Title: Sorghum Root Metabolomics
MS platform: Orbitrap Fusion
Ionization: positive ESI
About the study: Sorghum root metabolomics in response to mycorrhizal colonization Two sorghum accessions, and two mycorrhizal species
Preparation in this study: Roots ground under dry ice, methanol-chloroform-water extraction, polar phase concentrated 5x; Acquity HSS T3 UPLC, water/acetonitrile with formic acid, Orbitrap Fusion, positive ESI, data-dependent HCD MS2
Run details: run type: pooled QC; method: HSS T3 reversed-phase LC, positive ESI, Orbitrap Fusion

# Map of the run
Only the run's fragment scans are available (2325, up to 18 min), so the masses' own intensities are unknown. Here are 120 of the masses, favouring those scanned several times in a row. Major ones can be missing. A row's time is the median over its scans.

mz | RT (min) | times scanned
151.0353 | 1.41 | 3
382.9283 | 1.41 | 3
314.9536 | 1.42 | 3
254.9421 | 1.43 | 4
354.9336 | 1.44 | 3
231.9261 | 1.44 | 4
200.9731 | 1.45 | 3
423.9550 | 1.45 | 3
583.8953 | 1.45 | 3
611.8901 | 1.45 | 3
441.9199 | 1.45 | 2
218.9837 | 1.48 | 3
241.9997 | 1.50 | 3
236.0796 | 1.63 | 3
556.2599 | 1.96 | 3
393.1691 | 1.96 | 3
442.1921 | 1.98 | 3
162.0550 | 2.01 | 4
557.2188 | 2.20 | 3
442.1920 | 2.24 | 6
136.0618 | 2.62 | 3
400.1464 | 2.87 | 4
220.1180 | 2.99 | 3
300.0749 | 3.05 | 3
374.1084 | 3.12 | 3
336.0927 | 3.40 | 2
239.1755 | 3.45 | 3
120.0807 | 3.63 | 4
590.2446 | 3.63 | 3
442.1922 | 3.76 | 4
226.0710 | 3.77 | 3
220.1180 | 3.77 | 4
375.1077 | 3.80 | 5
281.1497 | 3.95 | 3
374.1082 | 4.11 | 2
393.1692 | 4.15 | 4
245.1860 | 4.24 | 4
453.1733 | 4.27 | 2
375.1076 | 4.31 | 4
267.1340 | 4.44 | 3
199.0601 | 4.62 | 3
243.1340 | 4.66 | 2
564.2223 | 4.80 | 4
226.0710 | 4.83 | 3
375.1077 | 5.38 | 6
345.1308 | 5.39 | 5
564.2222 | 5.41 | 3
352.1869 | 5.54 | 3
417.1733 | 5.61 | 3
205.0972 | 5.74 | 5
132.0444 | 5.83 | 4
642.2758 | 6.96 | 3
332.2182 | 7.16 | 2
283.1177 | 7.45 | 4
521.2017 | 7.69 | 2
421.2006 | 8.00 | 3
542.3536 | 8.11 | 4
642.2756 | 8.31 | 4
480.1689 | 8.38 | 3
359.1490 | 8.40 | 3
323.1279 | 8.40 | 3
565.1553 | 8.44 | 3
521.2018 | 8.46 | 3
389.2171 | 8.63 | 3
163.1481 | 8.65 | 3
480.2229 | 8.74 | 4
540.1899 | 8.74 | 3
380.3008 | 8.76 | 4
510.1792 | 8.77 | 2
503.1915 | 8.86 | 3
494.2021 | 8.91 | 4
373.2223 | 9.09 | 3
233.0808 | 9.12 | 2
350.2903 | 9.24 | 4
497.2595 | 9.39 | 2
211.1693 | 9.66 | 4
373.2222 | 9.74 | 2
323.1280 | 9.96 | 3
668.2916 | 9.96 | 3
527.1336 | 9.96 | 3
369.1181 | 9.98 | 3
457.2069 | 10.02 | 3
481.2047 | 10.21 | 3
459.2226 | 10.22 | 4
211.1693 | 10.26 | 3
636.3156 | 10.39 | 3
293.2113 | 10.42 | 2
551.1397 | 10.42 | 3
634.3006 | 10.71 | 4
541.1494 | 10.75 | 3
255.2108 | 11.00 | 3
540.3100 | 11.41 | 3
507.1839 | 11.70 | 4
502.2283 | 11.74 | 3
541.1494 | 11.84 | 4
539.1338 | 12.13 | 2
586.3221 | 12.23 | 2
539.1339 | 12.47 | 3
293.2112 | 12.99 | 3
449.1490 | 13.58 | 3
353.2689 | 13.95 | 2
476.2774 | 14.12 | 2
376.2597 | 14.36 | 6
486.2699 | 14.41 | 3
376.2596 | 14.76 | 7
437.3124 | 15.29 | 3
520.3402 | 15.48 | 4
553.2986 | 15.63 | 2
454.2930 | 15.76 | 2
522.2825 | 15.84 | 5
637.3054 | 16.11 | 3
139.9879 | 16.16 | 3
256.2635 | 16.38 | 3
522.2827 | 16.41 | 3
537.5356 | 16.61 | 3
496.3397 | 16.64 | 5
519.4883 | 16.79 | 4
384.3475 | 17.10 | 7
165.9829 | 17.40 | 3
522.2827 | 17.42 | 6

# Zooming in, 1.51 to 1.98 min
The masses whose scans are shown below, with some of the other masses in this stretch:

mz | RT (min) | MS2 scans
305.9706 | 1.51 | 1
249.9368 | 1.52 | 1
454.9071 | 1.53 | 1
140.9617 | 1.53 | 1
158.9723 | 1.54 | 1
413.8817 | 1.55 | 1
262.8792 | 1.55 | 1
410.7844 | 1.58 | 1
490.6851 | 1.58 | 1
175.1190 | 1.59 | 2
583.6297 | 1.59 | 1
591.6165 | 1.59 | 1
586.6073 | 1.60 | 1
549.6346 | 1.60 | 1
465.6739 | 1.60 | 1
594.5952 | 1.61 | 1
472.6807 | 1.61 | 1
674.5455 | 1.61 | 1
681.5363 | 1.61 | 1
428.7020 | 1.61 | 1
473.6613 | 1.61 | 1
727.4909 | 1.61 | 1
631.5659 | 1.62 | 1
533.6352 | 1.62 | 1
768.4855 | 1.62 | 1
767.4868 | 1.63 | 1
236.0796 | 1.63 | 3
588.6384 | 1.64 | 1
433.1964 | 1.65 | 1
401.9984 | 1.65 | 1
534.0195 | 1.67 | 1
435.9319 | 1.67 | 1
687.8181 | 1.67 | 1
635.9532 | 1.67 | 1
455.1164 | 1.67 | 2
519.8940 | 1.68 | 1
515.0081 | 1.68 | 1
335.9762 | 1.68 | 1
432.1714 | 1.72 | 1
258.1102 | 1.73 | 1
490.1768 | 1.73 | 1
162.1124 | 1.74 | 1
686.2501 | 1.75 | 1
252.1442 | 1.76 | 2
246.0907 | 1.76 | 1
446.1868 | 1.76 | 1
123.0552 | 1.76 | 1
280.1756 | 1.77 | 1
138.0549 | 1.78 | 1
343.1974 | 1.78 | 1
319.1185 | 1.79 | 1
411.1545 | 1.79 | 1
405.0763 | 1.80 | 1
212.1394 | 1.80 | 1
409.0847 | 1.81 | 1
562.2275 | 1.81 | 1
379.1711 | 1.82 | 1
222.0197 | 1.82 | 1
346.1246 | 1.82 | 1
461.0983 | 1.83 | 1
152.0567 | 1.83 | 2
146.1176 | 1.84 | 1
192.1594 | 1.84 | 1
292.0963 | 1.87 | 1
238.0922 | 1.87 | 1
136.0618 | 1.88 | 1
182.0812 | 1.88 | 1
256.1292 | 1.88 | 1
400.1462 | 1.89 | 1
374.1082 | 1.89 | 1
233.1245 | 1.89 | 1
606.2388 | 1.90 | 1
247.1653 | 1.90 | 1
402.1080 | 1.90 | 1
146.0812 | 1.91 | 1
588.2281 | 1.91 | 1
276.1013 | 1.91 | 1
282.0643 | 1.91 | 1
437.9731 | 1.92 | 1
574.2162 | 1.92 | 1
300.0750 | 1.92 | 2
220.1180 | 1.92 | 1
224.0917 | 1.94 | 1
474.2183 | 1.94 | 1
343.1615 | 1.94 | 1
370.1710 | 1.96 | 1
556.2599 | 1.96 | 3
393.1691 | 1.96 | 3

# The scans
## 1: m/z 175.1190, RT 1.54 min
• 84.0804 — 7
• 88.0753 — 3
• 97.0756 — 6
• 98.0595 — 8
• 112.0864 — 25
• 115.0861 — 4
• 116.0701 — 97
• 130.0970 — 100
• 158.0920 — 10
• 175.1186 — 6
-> C6H14N4O2, seen as [M+H]+; assigned to Arginine, NC(N)=NCCCC(N)C(=O)O. Estimated probability 0.91.
Candidates for C6H14N4O2 [M+H]+, with the chance of each:
  91% Arginine, NC(N)=NCCCC(N)C(=O)O
  9% not listed
Peak formulas, by exact mass:
  84.0804 C5H10N+
  97.0756 C5H9N2+
  98.0595 C5H8NO+
  112.0864 C5H10N3+
  116.0701 C5H10NO2+
  130.0970 C5H12N3O+
  158.0920 C6H12N3O2+
  175.1186 C6H15N4O2+ precursor

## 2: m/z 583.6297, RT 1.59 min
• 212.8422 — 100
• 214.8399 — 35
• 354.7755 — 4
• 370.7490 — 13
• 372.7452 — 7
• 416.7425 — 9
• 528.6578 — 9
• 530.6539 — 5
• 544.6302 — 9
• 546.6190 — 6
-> Likely inorganic or metal-containing ion. Estimated probability 0.80.

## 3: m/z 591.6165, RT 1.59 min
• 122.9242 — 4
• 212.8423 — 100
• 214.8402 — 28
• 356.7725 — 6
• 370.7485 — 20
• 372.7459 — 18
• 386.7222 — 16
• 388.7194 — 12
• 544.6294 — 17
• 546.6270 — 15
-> Likely inorganic or metal-containing ion. Estimated probability 0.80.

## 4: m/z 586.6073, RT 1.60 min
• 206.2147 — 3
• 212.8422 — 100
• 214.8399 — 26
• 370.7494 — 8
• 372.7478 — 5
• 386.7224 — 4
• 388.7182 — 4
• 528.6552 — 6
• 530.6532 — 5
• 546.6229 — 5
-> Likely inorganic or metal-containing ion. Estimated probability 0.80.

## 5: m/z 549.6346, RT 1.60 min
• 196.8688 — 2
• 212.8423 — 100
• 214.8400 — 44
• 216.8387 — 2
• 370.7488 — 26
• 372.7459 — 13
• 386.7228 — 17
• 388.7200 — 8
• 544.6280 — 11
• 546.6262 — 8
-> Likely inorganic or metal-containing ion. Estimated probability 0.80.

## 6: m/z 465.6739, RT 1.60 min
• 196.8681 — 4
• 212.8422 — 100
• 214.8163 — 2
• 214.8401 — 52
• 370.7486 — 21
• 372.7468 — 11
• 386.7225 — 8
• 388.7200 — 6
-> Likely inorganic or metal-containing ion. Estimated probability 0.80.

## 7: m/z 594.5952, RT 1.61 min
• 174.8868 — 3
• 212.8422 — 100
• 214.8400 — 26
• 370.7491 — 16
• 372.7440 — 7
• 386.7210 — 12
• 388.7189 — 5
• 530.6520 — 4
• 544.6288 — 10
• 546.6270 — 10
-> Likely inorganic or metal-containing ion. Estimated probability 0.80.

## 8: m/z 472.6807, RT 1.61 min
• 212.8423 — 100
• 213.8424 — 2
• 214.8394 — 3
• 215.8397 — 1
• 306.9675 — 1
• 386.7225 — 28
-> Likely inorganic or metal-containing ion. Estimated probability 0.80.

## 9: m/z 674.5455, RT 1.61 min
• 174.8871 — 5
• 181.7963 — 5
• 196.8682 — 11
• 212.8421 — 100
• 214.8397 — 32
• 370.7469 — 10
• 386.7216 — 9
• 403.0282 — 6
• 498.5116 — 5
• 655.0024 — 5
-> Likely inorganic or metal-containing ion. Estimated probability 0.65.

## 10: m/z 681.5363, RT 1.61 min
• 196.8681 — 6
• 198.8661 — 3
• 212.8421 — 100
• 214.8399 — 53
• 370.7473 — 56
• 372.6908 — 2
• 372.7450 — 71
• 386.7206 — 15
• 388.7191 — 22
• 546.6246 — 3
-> Likely inorganic or metal-containing ion. Estimated probability 0.65.

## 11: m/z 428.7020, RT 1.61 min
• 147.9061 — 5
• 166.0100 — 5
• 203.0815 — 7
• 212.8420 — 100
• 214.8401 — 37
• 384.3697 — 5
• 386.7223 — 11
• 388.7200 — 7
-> Likely inorganic or metal-containing ion. Estimated probability 0.80.

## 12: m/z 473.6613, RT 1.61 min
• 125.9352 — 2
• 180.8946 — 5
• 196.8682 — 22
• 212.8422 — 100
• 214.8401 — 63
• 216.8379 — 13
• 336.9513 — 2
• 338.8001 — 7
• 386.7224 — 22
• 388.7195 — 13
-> Likely inorganic or metal-containing ion. Estimated probability 0.80.

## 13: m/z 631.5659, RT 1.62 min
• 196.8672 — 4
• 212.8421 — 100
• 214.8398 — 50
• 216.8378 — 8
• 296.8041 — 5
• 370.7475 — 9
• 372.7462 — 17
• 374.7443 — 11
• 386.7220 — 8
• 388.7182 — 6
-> Likely inorganic or metal-containing ion. Estimated probability 0.80.

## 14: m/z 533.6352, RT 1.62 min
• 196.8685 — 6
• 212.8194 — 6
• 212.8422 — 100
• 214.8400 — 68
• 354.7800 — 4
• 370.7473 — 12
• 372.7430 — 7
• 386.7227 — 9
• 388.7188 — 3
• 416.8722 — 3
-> Likely inorganic or metal-containing ion. Estimated probability 0.80.

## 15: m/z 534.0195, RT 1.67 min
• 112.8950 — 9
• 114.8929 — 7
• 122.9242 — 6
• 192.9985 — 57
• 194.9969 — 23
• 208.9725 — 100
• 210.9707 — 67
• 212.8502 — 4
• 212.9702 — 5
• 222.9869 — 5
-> Likely inorganic or metal-containing ion. Estimated probability 0.80.

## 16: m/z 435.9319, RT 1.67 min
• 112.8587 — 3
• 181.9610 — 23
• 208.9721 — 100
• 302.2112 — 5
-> Likely inorganic or metal-containing ion. Estimated probability 0.65.

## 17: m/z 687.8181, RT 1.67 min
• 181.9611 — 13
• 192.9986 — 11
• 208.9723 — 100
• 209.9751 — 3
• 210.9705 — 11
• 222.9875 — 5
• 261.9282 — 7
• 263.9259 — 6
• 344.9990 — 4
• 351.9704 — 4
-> Likely inorganic or metal-containing ion. Estimated probability 0.80.

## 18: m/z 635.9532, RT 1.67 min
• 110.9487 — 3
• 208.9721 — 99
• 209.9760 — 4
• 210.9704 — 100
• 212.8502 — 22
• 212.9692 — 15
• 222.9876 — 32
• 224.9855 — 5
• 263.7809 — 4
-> Likely inorganic or metal-containing ion. Estimated probability 0.80.

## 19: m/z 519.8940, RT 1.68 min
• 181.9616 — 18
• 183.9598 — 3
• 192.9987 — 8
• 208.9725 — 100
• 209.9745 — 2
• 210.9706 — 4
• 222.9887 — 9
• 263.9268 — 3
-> Likely inorganic or metal-containing ion. Estimated probability 0.65.

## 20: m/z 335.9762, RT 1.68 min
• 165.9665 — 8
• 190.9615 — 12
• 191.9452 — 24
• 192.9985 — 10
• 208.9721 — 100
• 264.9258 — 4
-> Likely inorganic or metal-containing ion. Estimated probability 0.65.

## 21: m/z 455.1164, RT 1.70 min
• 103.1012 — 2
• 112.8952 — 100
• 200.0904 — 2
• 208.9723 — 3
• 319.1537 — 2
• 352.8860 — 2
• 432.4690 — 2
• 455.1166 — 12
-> Ion formula probably C18H24NaO12+. This scan alone may not settle the call. Much of the strong signal is not assigned to this ion.

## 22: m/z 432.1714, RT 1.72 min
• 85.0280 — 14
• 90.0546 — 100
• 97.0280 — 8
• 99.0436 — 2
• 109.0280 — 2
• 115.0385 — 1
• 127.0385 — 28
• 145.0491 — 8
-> Ion formula probably C15H30NO13+. This ion alone may not settle the call. Estimated probability 0.75.
Peak formulas, by exact mass:
  85.0280 C4H5O2+
  90.0546 C3H8NO2+
  97.0280 C5H5O2+
  127.0385 C6H7O3+
  145.0491 C6H9O4+

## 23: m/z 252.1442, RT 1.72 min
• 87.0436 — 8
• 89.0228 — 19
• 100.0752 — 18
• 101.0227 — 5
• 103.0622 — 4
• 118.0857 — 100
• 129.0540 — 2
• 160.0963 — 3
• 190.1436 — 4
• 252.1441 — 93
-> Ion formula probably C10H22NO6+. Estimated probability 0.60.
Peak formulas, by exact mass:
  87.0436 C4H7O2+
  89.0228 C3H5O3+
  100.0752 C5H10NO+
  101.0227 C4H5O3+
  118.0857 C5H12NO2+
  252.1441 C10H22NO6+ precursor

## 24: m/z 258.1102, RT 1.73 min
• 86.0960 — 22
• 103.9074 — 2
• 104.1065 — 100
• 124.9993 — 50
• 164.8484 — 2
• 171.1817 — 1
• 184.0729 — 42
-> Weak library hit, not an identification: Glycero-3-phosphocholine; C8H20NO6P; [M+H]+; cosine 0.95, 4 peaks. Candidate ion formulas, none certain: C8H21NO6P+ 0.75; C10H21KNO4+ 0.15. If C8H21NO6P+: peaks explained: 184.0729 C5H15NO4P+, 124.9993 C2H6O4P+, 104.1065 C5H14NO+, 86.0960 C5H12N+.

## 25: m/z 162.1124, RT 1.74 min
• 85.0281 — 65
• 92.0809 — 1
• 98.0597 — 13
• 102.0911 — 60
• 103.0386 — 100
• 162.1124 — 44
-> The ion is C7H16NO3+. Estimated probability 1.00. Likely class: Organonitrogen compounds.
Peak formulas, by exact mass:
  85.0281 C4H5O2+
  98.0597 C5H8NO+
  102.0911 C5H12NO+
  103.0386 C4H7O3+
  162.1124 C7H16NO3+ precursor

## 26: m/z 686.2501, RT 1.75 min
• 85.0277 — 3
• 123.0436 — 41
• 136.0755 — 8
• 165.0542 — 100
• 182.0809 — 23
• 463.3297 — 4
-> Formula only (level 4): ion C27H44NO19+; adduct uncertain.
Peak formulas, by exact mass:
  123.0436 C7H7O2+
  165.0542 C9H9O3+
  182.0809 C9H12NO3+

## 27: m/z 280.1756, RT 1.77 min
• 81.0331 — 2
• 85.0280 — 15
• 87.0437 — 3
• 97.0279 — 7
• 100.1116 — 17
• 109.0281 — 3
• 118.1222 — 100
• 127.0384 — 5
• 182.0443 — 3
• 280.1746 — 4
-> The ion is C12H26NO6+. Estimated probability 1.00.
Peak formulas, by exact mass:
  85.0280 C4H5O2+
  97.0279 C5H5O2+
  100.1116 C6H14N+
  118.1222 C6H16NO+
  127.0384 C6H7O3+
  280.1746 C12H26NO6+ precursor

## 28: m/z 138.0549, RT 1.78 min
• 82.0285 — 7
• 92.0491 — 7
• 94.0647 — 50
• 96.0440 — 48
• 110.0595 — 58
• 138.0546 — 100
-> The ion is C7H8NO2+. Estimated probability 1.00.
Peak formulas, by exact mass:
  82.0285 C4H4NO+
  92.0491 C6H6N+
  94.0647 C6H8N+
  96.0440 C5H6NO+
  110.0595 C6H8NO+
  138.0546 C7H8NO2+ precursor

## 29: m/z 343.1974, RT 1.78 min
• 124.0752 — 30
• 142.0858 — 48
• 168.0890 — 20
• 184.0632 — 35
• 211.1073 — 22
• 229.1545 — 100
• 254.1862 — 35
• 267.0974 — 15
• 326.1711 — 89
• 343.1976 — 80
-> The ion is C15H27N4O5+. Estimated probability 0.94.
Peak formulas, by exact mass:
  124.0752 C7H10NO+
  142.0858 C7H12NO2+
  168.0890 C8H12N2O2+•
  184.0632 C11H8N2O+•
  211.1073 C10H15N2O3+
  229.1545 C11H21N2O3+
  254.1862 C13H24N3O2+
  343.1976 C15H27N4O5+ precursor

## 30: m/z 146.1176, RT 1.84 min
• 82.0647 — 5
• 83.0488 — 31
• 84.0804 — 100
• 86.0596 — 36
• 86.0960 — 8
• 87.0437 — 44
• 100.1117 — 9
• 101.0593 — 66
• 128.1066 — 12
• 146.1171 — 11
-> The ion is C7H16NO2+. Estimated probability 1.00.
Peak formulas, by exact mass:
  82.0647 C5H8N+
  83.0488 C5H7O+
  84.0804 C5H10N+
  86.0596 C4H8NO+
  86.0960 C5H12N+
  87.0437 C4H7O2+
  100.1117 C6H14N+
  101.0593 C5H9O2+
  128.1066 C7H14NO+
  146.1171 C7H16NO2+ precursor

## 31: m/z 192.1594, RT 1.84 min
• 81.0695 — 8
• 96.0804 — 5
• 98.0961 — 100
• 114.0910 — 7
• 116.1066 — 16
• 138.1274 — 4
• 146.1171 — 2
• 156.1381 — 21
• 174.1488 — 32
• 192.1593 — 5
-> [M+H]+ of C9H21NO3. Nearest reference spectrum Triisopropanolamine, CC(O)CN(CC(C)O)CC(C)O; the fit is partial, so an isomer is as likely.
Peak formulas, by exact mass:
  81.0695 C6H9+
  96.0804 C6H10N+
  98.0961 C6H12N+
  114.0910 C6H12NO+
  116.1066 C6H14NO+
  138.1274 C9H16N+
  156.1381 C9H18NO+
  174.1488 C9H20NO2+
  192.1593 C9H22NO3+ precursor

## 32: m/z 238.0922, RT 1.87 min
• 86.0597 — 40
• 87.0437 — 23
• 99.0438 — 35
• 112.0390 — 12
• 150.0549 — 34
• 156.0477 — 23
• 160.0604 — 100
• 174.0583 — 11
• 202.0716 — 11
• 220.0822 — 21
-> C8H16NO7+; most likely C8H15NO7 as [M+H]+. No structure assigned. Estimated probability 0.98.
Candidates for C8H15NO7 [M+H]+, with the chance of each:
  10% N-acetyl-glucosaminic acid, CC(=O)NC(C(=O)O)C(O)C(O)C(O)CO
  7% CC(=O)N(O)C1C(O)OC(CO)C(O)C1O
  5% N-acetyl-2,3,4,5,6-pentahydroxyhexanamide, CC(=O)NC(=O)C(O)C(O)C(O)C(O)CO
  78% not listed
Peak formulas, by exact mass:
  86.0597 C4H8NO+
  87.0437 C4H7O2+
  99.0438 C5H7O2+
  112.0390 C5H6NO2+
  160.0604 C6H10NO4+

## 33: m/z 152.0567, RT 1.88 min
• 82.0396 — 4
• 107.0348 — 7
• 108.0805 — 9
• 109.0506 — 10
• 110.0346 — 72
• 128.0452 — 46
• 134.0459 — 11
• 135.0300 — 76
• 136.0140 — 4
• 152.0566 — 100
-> guanine, C5H5N5O, [M+H]+, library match (level 2). SMILES Nc1nc(=O)c2[nH]cnc2[nH]1.
Peak formulas, by exact mass:
  109.0506 C4H5N4+
  110.0346 C4H4N3O+
  134.0459 C5H4N5+
  135.0300 C5H3N4O+
  152.0566 C5H6N5O+ precursor

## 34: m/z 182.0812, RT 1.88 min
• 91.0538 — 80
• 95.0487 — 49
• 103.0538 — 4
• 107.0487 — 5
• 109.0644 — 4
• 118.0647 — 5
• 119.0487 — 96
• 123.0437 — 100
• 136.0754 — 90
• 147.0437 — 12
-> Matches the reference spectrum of Tyrosine. Formula C9H11NO3, ion [M+H]+, structure NC(Cc1ccc(O)cc1)C(=O)O.
Peak formulas, by exact mass:
  91.0538 C7H7+ benzyl/tropylium
  95.0487 C6H7O+
  103.0538 C8H7+
  118.0647 C8H8N+
  119.0487 C8H7O+
  123.0437 C7H7O2+
  136.0754 C8H10NO+ tyrosine immonium
  147.0437 C9H7O2+

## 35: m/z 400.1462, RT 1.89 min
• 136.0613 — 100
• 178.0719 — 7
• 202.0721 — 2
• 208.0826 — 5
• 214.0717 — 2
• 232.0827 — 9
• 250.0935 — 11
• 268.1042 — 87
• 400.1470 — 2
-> C15H22N5O8+; most likely C15H21N5O8 as [M+H]+. No structure assigned. Estimated probability 0.99.
Candidates for C15H21N5O8 [M+H]+, with the chance of each:
  8% OCC1OC(Nc2ncnc3c2ncn3C2OC(CO)C(O)C2O)C(O)C1O
  4% Nc1ncnc2c1ncn2C1OC(COC2OC(CO)C(O)C2O)C(O)C1O
  88% not listed
Peak formulas, by exact mass:
  136.0613 C5H6N5+
  178.0719 C7H8N5O+
  208.0826 C8H10N5O2+
  232.0827 C10H10N5O2+
  250.0935 C10H12N5O3+
  400.1470 C15H22N5O8+ precursor

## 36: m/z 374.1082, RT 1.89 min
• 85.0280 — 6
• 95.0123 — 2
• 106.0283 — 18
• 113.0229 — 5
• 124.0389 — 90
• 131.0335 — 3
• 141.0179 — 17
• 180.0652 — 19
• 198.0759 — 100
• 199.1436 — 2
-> The ion is C15H20NO10+. Estimated probability 1.00.
Peak formulas, by exact mass:
  85.0280 C4H5O2+
  106.0283 C6H4NO+
  113.0229 C5H5O3+
  124.0389 C6H6NO2+
  141.0179 C6H5O4+
  180.0652 C9H10NO3+
  198.0759 C9H12NO4+

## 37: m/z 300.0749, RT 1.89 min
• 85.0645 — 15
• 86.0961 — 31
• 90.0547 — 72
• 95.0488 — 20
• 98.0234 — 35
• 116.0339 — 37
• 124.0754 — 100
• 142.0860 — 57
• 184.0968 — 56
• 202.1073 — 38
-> C9H18NO8S+; most likely C9H17NO8S as [M+H]+. No structure assigned. Estimated probability 0.99.
Candidates for C9H17NO8S [M+H]+, with the chance of each:
  14% CC(C)(COS(=O)(=O)O)C(O)C(=O)NCCC(=O)O (in silico)
  4% CC(C)(CO)C(OS(=O)(=O)O)C(=O)NCCC(=O)O (in silico)
  3% CC(C)(CO)C(O)C(=O)NCCC(=O)OS(=O)(=O)O
  79% not listed
Peak formulas, by exact mass:
  85.0645 C5H9O+
  86.0961 C5H12N+
  90.0547 C3H8NO2+
  95.0488 C6H7O+
  98.0234 C4H4NO2+
  116.0339 C4H6NO3+
  124.0754 C7H10NO+
  142.0860 C7H12NO2+
  202.1073 C9H16NO4+

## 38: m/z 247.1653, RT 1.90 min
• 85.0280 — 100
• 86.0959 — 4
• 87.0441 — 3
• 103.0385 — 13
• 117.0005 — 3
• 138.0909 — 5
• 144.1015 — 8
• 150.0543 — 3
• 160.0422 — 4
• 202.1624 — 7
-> The ion is C11H23N2O4+. Estimated probability 1.00.
Peak formulas, by exact mass:
  85.0280 C4H5O2+
  86.0959 C5H12N+
  103.0385 C4H7O3+
  138.0909 C8H12NO+
  144.1015 C7H14NO2+

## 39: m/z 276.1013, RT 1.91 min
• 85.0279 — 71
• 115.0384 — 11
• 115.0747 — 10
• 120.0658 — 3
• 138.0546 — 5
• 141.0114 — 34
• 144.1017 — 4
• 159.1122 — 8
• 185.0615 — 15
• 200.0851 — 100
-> Ion formula probably C10H18N3O4S+. Estimated probability 0.59.
Peak formulas, by exact mass:
  85.0279 C4H5O2+
  115.0384 C5H7O3+
  115.0747 C6H11O2+
  138.0546 C7H8NO2+
  141.0114 C5H5N2OS+
  144.1017 C7H14NO2+
  159.1122 C7H15N2O2+
  185.0615 C7H11N3OS+•
  200.0851 C8H14N3OS+

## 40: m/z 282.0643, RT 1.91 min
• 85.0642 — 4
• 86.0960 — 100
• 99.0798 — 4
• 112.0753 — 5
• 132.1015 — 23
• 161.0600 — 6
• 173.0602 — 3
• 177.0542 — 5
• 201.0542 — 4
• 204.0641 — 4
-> Elutes with scan 37, and together they fit one molecule, C9H17NO8S, as [M+H]+ there and [M+H-H2O]+ here. The ion is then C9H16NO7S+.
Peak formulas, by exact mass:
  86.0960 C5H12N+
  99.0798 C6H11O+
  112.0753 C6H10NO+
  132.1015 C6H14NO2+

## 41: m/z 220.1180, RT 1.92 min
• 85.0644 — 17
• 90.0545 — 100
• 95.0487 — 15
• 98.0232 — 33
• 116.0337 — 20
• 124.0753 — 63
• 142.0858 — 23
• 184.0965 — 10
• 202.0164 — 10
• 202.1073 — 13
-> [M+H]+ of C9H17NO5. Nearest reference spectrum pantothenic acid, CC(C)(CO)C(O)C(=O)NCCC(=O)O; the fit is partial, so an isomer is as likely.
Peak formulas, by exact mass:
  85.0644 C5H9O+
  90.0545 C3H8NO2+
  95.0487 C6H7O+
  98.0232 C4H4NO2+
  116.0337 C4H6NO3+
  124.0753 C7H10NO+
  142.0858 C7H12NO2+
  184.0965 C9H14NO3+
  202.1073 C9H16NO4+

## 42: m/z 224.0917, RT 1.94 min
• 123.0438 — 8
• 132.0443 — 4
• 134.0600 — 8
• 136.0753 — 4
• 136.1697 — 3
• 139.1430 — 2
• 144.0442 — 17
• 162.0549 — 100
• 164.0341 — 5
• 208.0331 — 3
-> C11H14NO4+; most likely C11H13NO4 as [M+H]+. No structure assigned. Estimated probability 0.92.
Peak formulas, by exact mass:
  123.0438 C7H7O2+
  132.0443 C8H6NO+
  134.0600 C8H8NO+
  136.0753 C8H10NO+
  144.0442 C9H6NO+
  162.0549 C9H8NO2+
  164.0341 C8H6NO3+

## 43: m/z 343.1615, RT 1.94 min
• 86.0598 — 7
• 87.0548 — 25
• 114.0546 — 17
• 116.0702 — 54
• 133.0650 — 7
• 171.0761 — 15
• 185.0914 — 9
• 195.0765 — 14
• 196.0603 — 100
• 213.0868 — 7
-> C14H23N4O6+; most likely C14H22N4O6 as [M+H]+. No structure assigned. Estimated probability 0.99.
Candidates for C14H22N4O6 [M+H]+, with the chance of each:
  20% CC(=O)NC(C)C(=O)NC(CC(N)=O)C(=O)N1CCCC1C(=O)O (in silico)
  80% not listed
Peak formulas, by exact mass:
  86.0598 C4H8NO+
  87.0548 C3H7N2O+
  114.0546 C5H8NO2+
  116.0702 C5H10NO2+
  133.0650 C9H9O+
  171.0761 C7H11N2O3+
  185.0914 C8H13N2O3+
  195.0765 C9H11N2O3+
  196.0603 C9H10NO4+
  213.0868 C9H13N2O4+

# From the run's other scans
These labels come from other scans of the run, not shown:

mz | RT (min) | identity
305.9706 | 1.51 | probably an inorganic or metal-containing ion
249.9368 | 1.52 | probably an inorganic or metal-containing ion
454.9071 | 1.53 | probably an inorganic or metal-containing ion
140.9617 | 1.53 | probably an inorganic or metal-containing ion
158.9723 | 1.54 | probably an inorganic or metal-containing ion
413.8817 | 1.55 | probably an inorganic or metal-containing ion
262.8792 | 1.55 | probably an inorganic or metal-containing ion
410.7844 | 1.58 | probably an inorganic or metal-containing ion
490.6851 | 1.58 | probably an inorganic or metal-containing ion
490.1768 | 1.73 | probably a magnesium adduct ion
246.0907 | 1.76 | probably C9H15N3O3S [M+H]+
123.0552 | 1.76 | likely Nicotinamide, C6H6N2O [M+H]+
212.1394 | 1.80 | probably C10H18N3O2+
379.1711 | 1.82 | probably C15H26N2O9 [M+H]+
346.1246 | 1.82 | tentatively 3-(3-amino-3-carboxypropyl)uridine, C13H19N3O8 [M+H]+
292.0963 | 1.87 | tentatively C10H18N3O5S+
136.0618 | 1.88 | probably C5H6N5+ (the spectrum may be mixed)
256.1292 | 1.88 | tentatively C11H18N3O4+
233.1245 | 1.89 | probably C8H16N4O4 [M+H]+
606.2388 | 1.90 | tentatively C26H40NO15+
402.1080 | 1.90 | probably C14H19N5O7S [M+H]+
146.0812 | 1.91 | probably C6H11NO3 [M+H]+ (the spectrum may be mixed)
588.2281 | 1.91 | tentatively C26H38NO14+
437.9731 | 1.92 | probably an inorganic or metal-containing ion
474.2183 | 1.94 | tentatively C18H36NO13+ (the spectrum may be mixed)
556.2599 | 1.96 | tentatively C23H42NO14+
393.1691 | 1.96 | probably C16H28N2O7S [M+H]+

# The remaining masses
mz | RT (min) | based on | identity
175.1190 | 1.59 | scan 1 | Arginine, C6H14N4O2 [M+H]+
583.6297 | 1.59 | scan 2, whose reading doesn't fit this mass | no label
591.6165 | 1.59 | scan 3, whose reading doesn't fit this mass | no label
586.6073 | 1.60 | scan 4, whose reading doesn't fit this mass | no label
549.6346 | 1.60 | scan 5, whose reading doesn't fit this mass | no label
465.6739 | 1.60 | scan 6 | probably an inorganic or metal-containing ion
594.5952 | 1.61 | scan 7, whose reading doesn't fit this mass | no label
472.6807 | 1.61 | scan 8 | probably an inorganic or metal-containing ion
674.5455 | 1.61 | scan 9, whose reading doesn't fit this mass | no label
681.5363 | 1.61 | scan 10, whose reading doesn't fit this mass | no label
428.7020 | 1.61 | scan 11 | probably an inorganic or metal-containing ion
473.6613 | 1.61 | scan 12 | probably an inorganic or metal-containing ion
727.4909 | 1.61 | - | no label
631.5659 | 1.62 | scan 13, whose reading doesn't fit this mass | no label
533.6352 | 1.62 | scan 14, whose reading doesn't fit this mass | no label
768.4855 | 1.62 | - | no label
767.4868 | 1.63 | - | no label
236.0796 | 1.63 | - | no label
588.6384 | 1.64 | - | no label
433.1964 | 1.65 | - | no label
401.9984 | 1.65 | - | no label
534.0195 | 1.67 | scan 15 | probably an inorganic or metal-containing ion
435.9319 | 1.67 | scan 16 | probably an inorganic or metal-containing ion
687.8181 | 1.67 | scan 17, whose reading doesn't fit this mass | no label
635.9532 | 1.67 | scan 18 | probably an inorganic or metal-containing ion
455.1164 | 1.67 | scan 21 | tentatively C18H24NaO12+ (the spectrum may be mixed)
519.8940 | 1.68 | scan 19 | probably an inorganic or metal-containing ion
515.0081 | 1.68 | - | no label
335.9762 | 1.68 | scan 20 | probably an inorganic or metal-containing ion
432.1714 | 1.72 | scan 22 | tentatively C15H30NO13+
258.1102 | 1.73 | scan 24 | no label
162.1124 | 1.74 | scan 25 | C7H16NO3+
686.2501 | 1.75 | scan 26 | C27H44NO19+
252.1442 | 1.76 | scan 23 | tentatively C10H22NO6+
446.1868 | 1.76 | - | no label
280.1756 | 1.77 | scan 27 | C12H26NO6+
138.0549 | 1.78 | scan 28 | C7H8NO2+
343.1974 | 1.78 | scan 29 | C15H27N4O5+
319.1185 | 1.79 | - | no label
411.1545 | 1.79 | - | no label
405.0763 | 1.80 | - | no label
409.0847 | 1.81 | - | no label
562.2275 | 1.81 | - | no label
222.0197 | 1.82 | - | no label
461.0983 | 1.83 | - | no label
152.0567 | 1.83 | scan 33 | putatively guanine, C5H5N5O [M+H]+
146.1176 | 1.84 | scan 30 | C7H16NO2+
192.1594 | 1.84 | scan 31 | tentatively Triisopropanolamine or an isomer, C9H21NO3 [M+H]+, usually a lab contaminant
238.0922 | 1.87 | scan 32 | probably C8H15NO7 [M+H]+
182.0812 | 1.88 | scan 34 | putatively Tyrosine, C9H11NO3 [M+H]+
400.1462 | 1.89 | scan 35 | probably C15H21N5O8 [M+H]+
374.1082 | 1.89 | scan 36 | C15H20NO10+
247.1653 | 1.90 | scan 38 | C11H23N2O4+
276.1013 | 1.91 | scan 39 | tentatively C10H18N3O4S+
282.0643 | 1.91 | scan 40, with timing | probably [M+H-H2O]+ of the molecule that gives 300.0750 (C9H17NO8S)
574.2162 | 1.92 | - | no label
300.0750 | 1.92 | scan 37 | probably C9H17NO8S [M+H]+
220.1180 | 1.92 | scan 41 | tentatively pantothenic acid or an isomer, C9H17NO5 [M+H]+
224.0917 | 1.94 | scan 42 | probably C11H13NO4 [M+H]+
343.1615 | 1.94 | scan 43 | probably C14H22N4O6 [M+H]+
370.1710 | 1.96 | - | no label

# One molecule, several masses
- At 1.92 min, 2 masses probably come from one molecule, C9H17NO8S: 300.0750 [M+H]+ and 282.0643 [M+H-H2O]+.